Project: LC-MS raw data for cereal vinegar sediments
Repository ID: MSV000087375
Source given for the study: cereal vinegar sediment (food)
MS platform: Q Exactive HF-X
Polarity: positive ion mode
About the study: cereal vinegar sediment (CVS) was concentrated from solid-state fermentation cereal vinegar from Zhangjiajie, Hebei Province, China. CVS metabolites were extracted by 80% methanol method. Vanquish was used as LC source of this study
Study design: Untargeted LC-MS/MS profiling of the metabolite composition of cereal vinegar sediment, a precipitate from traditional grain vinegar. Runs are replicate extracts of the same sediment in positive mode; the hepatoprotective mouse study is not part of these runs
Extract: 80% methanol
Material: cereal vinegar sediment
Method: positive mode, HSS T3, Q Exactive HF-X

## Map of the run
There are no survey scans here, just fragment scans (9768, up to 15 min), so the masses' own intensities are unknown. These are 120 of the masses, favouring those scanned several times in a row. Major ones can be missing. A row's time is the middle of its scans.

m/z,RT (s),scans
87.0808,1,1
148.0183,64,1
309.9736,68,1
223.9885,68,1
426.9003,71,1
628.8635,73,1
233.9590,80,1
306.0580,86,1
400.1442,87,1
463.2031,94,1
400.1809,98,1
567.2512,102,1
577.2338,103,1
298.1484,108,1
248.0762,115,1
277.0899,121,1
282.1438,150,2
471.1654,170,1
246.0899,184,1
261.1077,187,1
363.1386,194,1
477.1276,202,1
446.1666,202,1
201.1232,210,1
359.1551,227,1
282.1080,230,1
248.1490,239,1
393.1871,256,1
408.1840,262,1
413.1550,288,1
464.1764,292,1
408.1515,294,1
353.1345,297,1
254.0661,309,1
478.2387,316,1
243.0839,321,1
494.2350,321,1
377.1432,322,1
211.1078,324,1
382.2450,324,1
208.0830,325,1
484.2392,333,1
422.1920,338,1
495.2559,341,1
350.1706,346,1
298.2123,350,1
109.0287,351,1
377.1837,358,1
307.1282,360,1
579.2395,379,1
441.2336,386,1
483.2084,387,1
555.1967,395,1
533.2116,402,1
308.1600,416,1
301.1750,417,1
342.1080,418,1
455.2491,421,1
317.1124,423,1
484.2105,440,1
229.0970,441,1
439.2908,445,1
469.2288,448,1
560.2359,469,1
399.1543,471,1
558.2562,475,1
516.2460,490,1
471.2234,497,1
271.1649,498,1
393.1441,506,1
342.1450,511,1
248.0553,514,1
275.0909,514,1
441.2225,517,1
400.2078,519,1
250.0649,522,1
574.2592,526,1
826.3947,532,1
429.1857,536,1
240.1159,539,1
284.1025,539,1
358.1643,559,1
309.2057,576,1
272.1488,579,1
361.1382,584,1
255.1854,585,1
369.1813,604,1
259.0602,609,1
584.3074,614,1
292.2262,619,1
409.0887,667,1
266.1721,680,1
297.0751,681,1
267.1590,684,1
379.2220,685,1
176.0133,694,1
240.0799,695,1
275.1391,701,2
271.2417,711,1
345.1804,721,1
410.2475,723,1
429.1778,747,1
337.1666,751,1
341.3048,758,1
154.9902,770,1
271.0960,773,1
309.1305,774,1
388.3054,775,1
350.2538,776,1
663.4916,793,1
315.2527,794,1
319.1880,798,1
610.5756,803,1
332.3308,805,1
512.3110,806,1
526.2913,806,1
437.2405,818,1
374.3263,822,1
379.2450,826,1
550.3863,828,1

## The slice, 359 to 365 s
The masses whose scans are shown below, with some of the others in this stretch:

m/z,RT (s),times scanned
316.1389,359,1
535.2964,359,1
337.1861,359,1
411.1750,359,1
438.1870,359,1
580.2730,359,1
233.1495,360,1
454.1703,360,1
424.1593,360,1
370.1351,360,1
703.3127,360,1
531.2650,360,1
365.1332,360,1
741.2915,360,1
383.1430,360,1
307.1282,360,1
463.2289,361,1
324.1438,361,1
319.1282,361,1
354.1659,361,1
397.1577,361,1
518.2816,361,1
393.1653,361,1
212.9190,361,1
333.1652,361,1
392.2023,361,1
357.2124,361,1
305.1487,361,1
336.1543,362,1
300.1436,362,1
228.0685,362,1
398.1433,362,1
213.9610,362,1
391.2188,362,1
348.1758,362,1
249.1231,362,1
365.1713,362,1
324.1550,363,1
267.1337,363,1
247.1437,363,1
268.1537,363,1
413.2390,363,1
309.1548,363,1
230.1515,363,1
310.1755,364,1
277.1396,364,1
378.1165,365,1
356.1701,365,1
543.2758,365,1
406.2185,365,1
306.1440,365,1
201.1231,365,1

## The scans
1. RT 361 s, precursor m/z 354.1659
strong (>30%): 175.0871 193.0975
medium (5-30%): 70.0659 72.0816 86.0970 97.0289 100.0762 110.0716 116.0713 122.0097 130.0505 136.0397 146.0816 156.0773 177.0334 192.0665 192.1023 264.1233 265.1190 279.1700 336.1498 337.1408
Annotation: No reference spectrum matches. Formula candidates: C16H24N3O6+ 0.90. Assuming C16H24N3O6+: assigned ions: 337.1408 C16H21N2O6+, 265.1190 C13H17N2O4+, 264.1233 C14H18NO4+, 193.0975 C10H13N2O2+, 192.1023 C11H14NO2+, 192.0665 C10H10NO3+, 175.0871 C10H11N2O+, 156.0773 C6H10N3O2+, 146.0816 C6H12NO3+, 136.0397 C7H6NO2+, 130.0505 C5H8NO3+, 122.0097 C2H4NO5+, 116.0713 C5H10NO2+, 110.0716 C5H8N3+, 100.0762 C5H10NO+, 97.0289 C5H5O2+, 86.0970 C5H12N+, 72.0816 C4H10N+, 70.0659 C4H8N+.

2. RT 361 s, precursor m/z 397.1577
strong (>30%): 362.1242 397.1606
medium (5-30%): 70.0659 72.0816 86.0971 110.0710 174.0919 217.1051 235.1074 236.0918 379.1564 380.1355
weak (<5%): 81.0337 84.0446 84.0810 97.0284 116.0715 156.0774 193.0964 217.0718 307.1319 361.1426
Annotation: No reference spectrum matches. Formula: undetermined. Low-mass fragments fit 156.0774 C6H10N3O2+, 116.0715 C5H10NO2+, 97.0284 C5H5O2+, 86.0971 C5H12N+, 84.0810 C5H10N+, 84.0446 C4H6NO+, 81.0337 C5H5O+, 72.0816 C4H10N+, 70.0659 C4H8N+. Often a marker: 86.0971 (leucine or isoleucine immonium), 70.0659 (proline immonium); isomers are possible.

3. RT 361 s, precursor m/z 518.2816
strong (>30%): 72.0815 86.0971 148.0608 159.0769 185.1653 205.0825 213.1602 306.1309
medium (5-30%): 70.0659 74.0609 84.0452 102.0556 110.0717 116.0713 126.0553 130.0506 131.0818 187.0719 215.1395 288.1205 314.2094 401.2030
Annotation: C22H40N5O9+; most likely C22H39N5O9 as [M+H]+. No structure assigned. Estimated probability 1.00.
Peak formulas, by exact mass: 70.0659: C4H8N+; 72.0815: C4H10N+; 74.0609: C3H8NO+; 84.0452: C4H6NO+; 86.0971: C5H12N+; 102.0556: C4H8NO2+; 110.0717: C5H8N3+; 116.0713: C5H10NO2+; 126.0553: C6H8NO2+; 130.0506: C5H8NO3+; 131.0818: C5H11N2O2+; 148.0608: C5H10NO4+; 159.0769: C6H11N2O3+; 185.1653: C10H21N2O+; 187.0719: C7H11N2O4+; 205.0825: C7H13N2O5+; 213.1602: C11H21N2O2+; 215.1395: C10H19N2O3+; 288.1205: C11H18N3O6+; 306.1309: C11H20N3O7+; 314.2094: C15H28N3O4+

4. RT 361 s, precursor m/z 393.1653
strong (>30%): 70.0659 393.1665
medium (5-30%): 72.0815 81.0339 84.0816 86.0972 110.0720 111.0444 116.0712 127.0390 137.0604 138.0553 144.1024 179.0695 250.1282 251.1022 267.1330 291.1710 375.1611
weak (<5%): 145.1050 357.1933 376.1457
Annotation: Tentative composition C19H25N2O7+. Estimated probability 0.56.
Peak formulas, by exact mass: 70.0659: C4H8N+; 72.0815: C4H10N+; 81.0339: C5H5O+; 84.0816: C5H10N+; 86.0972: C5H12N+; 111.0444: C6H7O2+; 116.0712: C5H10NO2+; 127.0390: C6H7O3+; 137.0604: C8H9O2+; 138.0553: C7H8NO2+; 144.1024: C7H14NO2+; 291.1710: C16H23N2O3+; 393.1665: C19H25N2O7+ precursor

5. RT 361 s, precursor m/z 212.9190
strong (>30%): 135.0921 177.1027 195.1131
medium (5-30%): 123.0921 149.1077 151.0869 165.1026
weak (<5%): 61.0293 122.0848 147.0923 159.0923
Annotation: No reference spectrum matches. Formula: undetermined.

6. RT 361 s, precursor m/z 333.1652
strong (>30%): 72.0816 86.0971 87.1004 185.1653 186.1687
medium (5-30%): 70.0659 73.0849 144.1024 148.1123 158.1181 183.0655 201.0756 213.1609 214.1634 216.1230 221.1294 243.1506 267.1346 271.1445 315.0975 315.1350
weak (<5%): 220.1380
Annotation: Tentative composition C14H25N2O7+. Estimated probability 0.51.
Peak formulas, by exact mass: 70.0659: C4H8N+; 72.0816: C4H10N+; 86.0971: C5H12N+; 144.1024: C7H14NO2+; 148.1123: C10H14N+; 158.1181: C8H16NO2+; 183.0655: C9H11O4+; 185.1653: C10H21N2O+; 201.0756: C9H13O5+; 213.1609: C11H21N2O2+; 216.1230: C10H18NO4+; 221.1294: C12H17N2O2+; 267.1346: C13H19N2O4+

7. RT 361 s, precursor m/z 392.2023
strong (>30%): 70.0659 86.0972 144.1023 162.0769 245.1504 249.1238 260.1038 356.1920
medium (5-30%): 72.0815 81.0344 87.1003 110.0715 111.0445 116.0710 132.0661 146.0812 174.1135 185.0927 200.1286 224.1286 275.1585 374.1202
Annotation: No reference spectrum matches. Formula candidates: C16H30N3O8+ 0.54. Assuming C16H30N3O8+: fragment formulas: 260.1038 C13H14N3O3+, 249.1238 C13H17N2O3+, 245.1504 C11H21N2O4+, 224.1286 C12H18NO3+, 200.1286 C10H18NO3+, 185.0927 C8H13N2O3+, 174.1135 C8H16NO3+, 162.0769 C6H12NO4+, 146.0812 C6H12NO3+, 144.1023 C7H14NO2+, 132.0661 C5H10NO3+, 116.0710 C5H10NO2+, 111.0445 C6H7O2+, 110.0715 C5H8N3+, 86.0972 C5H12N+, 81.0344 C5H5O+, 72.0815 C4H10N+, 70.0659 C4H8N+.

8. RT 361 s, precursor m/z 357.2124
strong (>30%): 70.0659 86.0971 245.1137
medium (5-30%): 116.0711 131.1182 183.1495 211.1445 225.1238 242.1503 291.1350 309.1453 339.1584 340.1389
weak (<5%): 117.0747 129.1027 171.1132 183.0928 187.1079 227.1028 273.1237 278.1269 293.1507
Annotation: C16H29N4O5+; most likely C16H28N4O5 as [M+H]+. No structure assigned. Estimated probability 0.96.
Peak formulas, by exact mass: 70.0659: C4H8N+; 86.0971: C5H12N+; 116.0711: C5H10NO2+; 131.1182: C6H15N2O+; 171.1132: C8H15N2O2+; 183.1495: C10H19N2O+; 211.1445: C11H19N2O2+; 225.1238: C11H17N2O3+; 242.1503: C11H20N3O3+; 245.1137: C10H17N2O5+; 293.1507: C15H21N2O4+

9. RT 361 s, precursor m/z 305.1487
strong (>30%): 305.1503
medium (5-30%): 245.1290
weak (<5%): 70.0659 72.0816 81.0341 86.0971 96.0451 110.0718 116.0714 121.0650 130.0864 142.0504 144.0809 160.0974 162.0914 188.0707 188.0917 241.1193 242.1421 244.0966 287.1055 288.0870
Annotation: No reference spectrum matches. Formula candidates: C16H21N2O4+ 0.81. The first would be C16H20N2O4 as [M+H]+. Assuming C16H21N2O4+: fragments: 245.1290 C14H17N2O2+, 241.1193 C11H17N2O4+, 188.0917 C8H14NO4+, 188.0707 C11H10NO2+, 162.0914 C10H12NO+, 160.0974 C7H14NO3+, 144.0809 C10H10N+, 142.0504 C6H8NO3+, 130.0864 C6H12NO2+, 121.0650 C8H9O+, 116.0714 C5H10NO2+, 96.0451 C5H6NO+, 86.0971 C5H12N+, 81.0341 C5H5O+, 72.0816 C4H10N+, 70.0659 C4H8N+. Mass differences fit C2H4O2 to 245.1290.

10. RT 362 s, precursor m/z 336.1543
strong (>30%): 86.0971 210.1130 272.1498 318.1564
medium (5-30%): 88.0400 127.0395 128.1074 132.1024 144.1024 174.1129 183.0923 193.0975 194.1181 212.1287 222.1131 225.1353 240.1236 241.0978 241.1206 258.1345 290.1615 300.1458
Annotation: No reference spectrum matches. Formula: undetermined. Low-mass fragments fit 174.1129 C8H16NO3+, 144.1024 C7H14NO2+, 132.1024 C6H14NO2+, 128.1074 C7H14NO+, 127.0395 C6H7O3+, 88.0400 C3H6NO2+, 86.0971 C5H12N+. Often a marker: 86.0971 (leucine or isoleucine immonium); isomers are possible.

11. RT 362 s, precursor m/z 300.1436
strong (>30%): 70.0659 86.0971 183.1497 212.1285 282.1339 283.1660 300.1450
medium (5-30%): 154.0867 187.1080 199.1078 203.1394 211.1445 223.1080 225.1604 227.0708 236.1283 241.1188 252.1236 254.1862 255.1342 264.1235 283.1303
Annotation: Tentative composition C14H22NO6+. This ion alone may not settle the call.

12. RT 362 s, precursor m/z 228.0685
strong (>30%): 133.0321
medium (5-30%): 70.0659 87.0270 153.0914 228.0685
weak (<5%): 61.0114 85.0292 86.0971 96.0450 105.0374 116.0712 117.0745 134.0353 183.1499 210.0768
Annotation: Tentative composition C10H14NO3S+. Estimated probability 0.70.
Candidates for C10H14NO3S [M]+, with the chance of each: CSCCC(C(=O)O)[n+]1cccc(O)c1 (in silico): 0.17; something else: 0.83
Peak formulas, by exact mass: 70.0659: C4H8N+; 87.0270: C4H7S+; 133.0321: C5H9O2S+ (C5H5NO lost); 153.0914: C9H13O2+ (CHNOS lost); 228.0685: C10H14NO3S+ precursor

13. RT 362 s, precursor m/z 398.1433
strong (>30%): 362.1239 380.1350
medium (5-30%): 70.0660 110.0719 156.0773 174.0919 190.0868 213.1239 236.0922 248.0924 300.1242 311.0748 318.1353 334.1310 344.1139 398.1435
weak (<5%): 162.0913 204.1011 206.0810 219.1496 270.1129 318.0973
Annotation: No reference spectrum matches. Formula candidates: C12H25N5O8P+ 0.77; C17H21N5NaO5+ 0.11. The first would be C12H24N5O8P as [M+H]+. Assuming C12H25N5O8P+: assigned ions: 380.1350 C12H23N5O7P+, 362.1239 C12H21N5O6P+, 344.1139 C12H19N5O5P+, 300.1242 C11H19N5O3P+, 248.0924 C7H15N5O3P+, 236.0922 C6H15N5O3P+, 213.1239 C10H17N2O3+, 156.0773 C6H10N3O2+, 110.0719 C5H8N3+, 70.0660 C4H8N+. Mass differences fit H2O to 380.1350, 2 H2O to 362.1239, C6H10O5 to 236.0922.

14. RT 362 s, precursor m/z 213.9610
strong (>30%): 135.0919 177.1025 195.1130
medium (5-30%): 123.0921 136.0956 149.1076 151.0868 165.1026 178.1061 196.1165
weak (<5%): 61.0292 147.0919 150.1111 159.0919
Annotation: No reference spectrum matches. Formula: undetermined.

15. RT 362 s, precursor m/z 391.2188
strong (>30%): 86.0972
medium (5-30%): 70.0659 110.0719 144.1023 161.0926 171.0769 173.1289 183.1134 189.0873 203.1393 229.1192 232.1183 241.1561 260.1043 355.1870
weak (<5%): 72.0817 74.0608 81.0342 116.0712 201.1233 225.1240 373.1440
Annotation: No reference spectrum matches. Formula candidates: C16H31N4O7+ 0.23. Low-mass fragments fit 173.1289 C8H17N2O2+, 171.0769 C7H11N2O3+, 161.0926 C6H13N2O3+, 144.1023 C7H14NO2+, 110.0719 C5H8N3+, 86.0972 C5H12N+, 70.0659 C4H8N+. Often a marker: 86.0972 (leucine or isoleucine immonium), 70.0659 (proline immonium); isomers are possible.

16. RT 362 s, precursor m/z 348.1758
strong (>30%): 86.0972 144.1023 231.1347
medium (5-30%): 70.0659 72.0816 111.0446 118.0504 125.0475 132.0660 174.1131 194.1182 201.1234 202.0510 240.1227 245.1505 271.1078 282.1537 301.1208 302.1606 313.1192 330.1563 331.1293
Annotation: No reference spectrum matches. Formula candidates: C14H26N3O7+ 0.16; C16H31NO3PS+ 0.10. Low-mass fragments fit 174.1131 C8H16NO3+, 144.1023 C7H14NO2+, 132.0660 C5H10NO3+, 118.0504 C4H8NO3+, 111.0446 C6H7O2+, 86.0972 C5H12N+, 72.0816 C4H10N+, 70.0659 C4H8N+. Often a marker: 86.0972 (leucine or isoleucine immonium), 70.0659 (proline immonium); isomers are possible.

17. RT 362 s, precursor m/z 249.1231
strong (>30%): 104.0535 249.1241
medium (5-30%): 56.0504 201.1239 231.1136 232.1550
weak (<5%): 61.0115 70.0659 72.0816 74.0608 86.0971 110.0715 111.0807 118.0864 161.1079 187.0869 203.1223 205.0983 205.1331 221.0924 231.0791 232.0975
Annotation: C13H17N2O3+; most likely C13H16N2O3 as [M+H]+. No structure assigned.

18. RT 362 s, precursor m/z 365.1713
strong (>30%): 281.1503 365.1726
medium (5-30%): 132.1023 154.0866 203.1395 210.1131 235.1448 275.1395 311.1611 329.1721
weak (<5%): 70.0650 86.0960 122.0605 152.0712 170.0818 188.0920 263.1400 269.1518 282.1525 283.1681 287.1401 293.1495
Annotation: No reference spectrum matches. Formula candidates: C18H25N2O6+ 0.12. Low-mass fragments fit 154.0866 C8H12NO2+, 132.1023 C6H14NO2+, 122.0605 C7H8NO+.

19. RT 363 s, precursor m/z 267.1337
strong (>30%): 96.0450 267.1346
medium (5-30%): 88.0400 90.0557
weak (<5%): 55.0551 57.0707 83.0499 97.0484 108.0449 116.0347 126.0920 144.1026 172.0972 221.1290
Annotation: Composition C13H19N2O4+; not identified further. Estimated probability 0.94. Likely class: Carboxylic acids and derivatives.
Peak formulas, by exact mass: 57.0707: C4H9+; 83.0499: C5H7O+; 88.0400: C3H6NO2+; 90.0557: C3H8NO2+; 96.0450: C5H6NO+; 221.1290: C12H17N2O2+ (CH2O2 lost); 267.1346: C13H19N2O4+ precursor

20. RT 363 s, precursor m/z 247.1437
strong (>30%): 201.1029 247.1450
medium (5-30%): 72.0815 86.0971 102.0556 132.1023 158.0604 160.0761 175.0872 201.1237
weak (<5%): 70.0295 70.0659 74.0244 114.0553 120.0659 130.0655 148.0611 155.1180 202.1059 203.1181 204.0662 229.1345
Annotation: Tentative composition C14H19N2O2+. Estimated probability 0.52.
Peak formulas, by exact mass: 70.0295: C3H4NO+; 70.0659: C4H8N+; 72.0815: C4H10N+; 86.0971: C5H12N+; 102.0556: C4H8NO2+; 130.0655: C9H8N+; 132.1023: C6H14NO2+; 158.0604: C10H8NO+ (C4H11NO lost); 160.0761: C10H10NO+ (C4H9NO lost); 175.0872: C10H11N2O+ (C4H8O lost); 201.1029: C12H13N2O+ (C2H6O lost); 247.1450: C14H19N2O2+ precursor

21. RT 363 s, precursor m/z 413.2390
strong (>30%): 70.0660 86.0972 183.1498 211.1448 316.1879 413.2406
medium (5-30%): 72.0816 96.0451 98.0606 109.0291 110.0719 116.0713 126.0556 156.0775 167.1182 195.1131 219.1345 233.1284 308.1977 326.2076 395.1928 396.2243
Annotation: C19H33N4O6+; most likely C19H32N4O6 as [M+H]+. No structure assigned. Estimated probability 1.00.
Peak formulas, by exact mass: 70.0660: C4H8N+; 72.0816: C4H10N+; 86.0972: C5H12N+; 96.0451: C5H6NO+; 98.0606: C5H8NO+; 109.0291: C6H5O2+; 110.0719: C5H8N3+; 116.0713: C5H10NO2+; 126.0556: C6H8NO2+; 156.0775: C6H10N3O2+; 167.1182: C9H15N2O+; 183.1498: C10H19N2O+; 195.1131: C10H15N2O2+; 211.1448: C11H19N2O2+; 219.1345: C9H19N2O4+; 233.1284: C13H17N2O2+; 308.1977: C16H26N3O3+; 316.1879: C14H26N3O5+ (C5H7NO lost); 413.2406: C19H33N4O6+ precursor

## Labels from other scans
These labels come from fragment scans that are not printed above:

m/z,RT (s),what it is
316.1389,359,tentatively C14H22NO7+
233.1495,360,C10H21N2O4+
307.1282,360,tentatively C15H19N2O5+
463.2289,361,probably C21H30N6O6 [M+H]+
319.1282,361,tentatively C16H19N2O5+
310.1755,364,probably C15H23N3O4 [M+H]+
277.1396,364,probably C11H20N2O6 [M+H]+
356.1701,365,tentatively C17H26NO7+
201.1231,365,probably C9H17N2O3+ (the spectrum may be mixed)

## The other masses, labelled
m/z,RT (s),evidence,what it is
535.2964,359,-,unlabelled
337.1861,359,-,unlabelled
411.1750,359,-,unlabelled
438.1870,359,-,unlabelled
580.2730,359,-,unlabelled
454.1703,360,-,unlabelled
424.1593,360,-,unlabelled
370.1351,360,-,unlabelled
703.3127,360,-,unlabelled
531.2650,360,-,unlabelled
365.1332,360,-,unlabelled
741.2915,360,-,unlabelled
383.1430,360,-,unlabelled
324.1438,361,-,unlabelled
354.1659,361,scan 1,unlabelled
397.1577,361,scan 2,unlabelled
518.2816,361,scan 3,probably C22H39N5O9 [M+H]+
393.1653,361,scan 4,tentatively C19H25N2O7+
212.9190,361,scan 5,unlabelled
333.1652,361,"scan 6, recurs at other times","tentatively C14H25N2O7+ (perhaps background, or a peak's tail)"
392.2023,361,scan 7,unlabelled
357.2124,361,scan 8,probably C16H28N4O5 [M+H]+
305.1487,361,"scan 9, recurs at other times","unlabelled (perhaps background, or a peak's tail)"
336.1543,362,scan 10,unlabelled
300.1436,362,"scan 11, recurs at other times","tentatively C14H22NO6+ (perhaps background, or a peak's tail)"
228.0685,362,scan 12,tentatively C10H14NO3S+
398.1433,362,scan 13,unlabelled
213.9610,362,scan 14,unlabelled
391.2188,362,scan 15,unlabelled
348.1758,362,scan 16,unlabelled
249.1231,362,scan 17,probably C13H16N2O3 [M+H]+
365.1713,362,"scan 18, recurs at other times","unlabelled (perhaps background, or a peak's tail)"
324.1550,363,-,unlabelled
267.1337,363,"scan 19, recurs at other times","C13H19N2O4+ (perhaps background, or a peak's tail)"
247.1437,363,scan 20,tentatively C14H19N2O2+
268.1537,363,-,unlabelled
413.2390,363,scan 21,probably C19H32N4O6 [M+H]+
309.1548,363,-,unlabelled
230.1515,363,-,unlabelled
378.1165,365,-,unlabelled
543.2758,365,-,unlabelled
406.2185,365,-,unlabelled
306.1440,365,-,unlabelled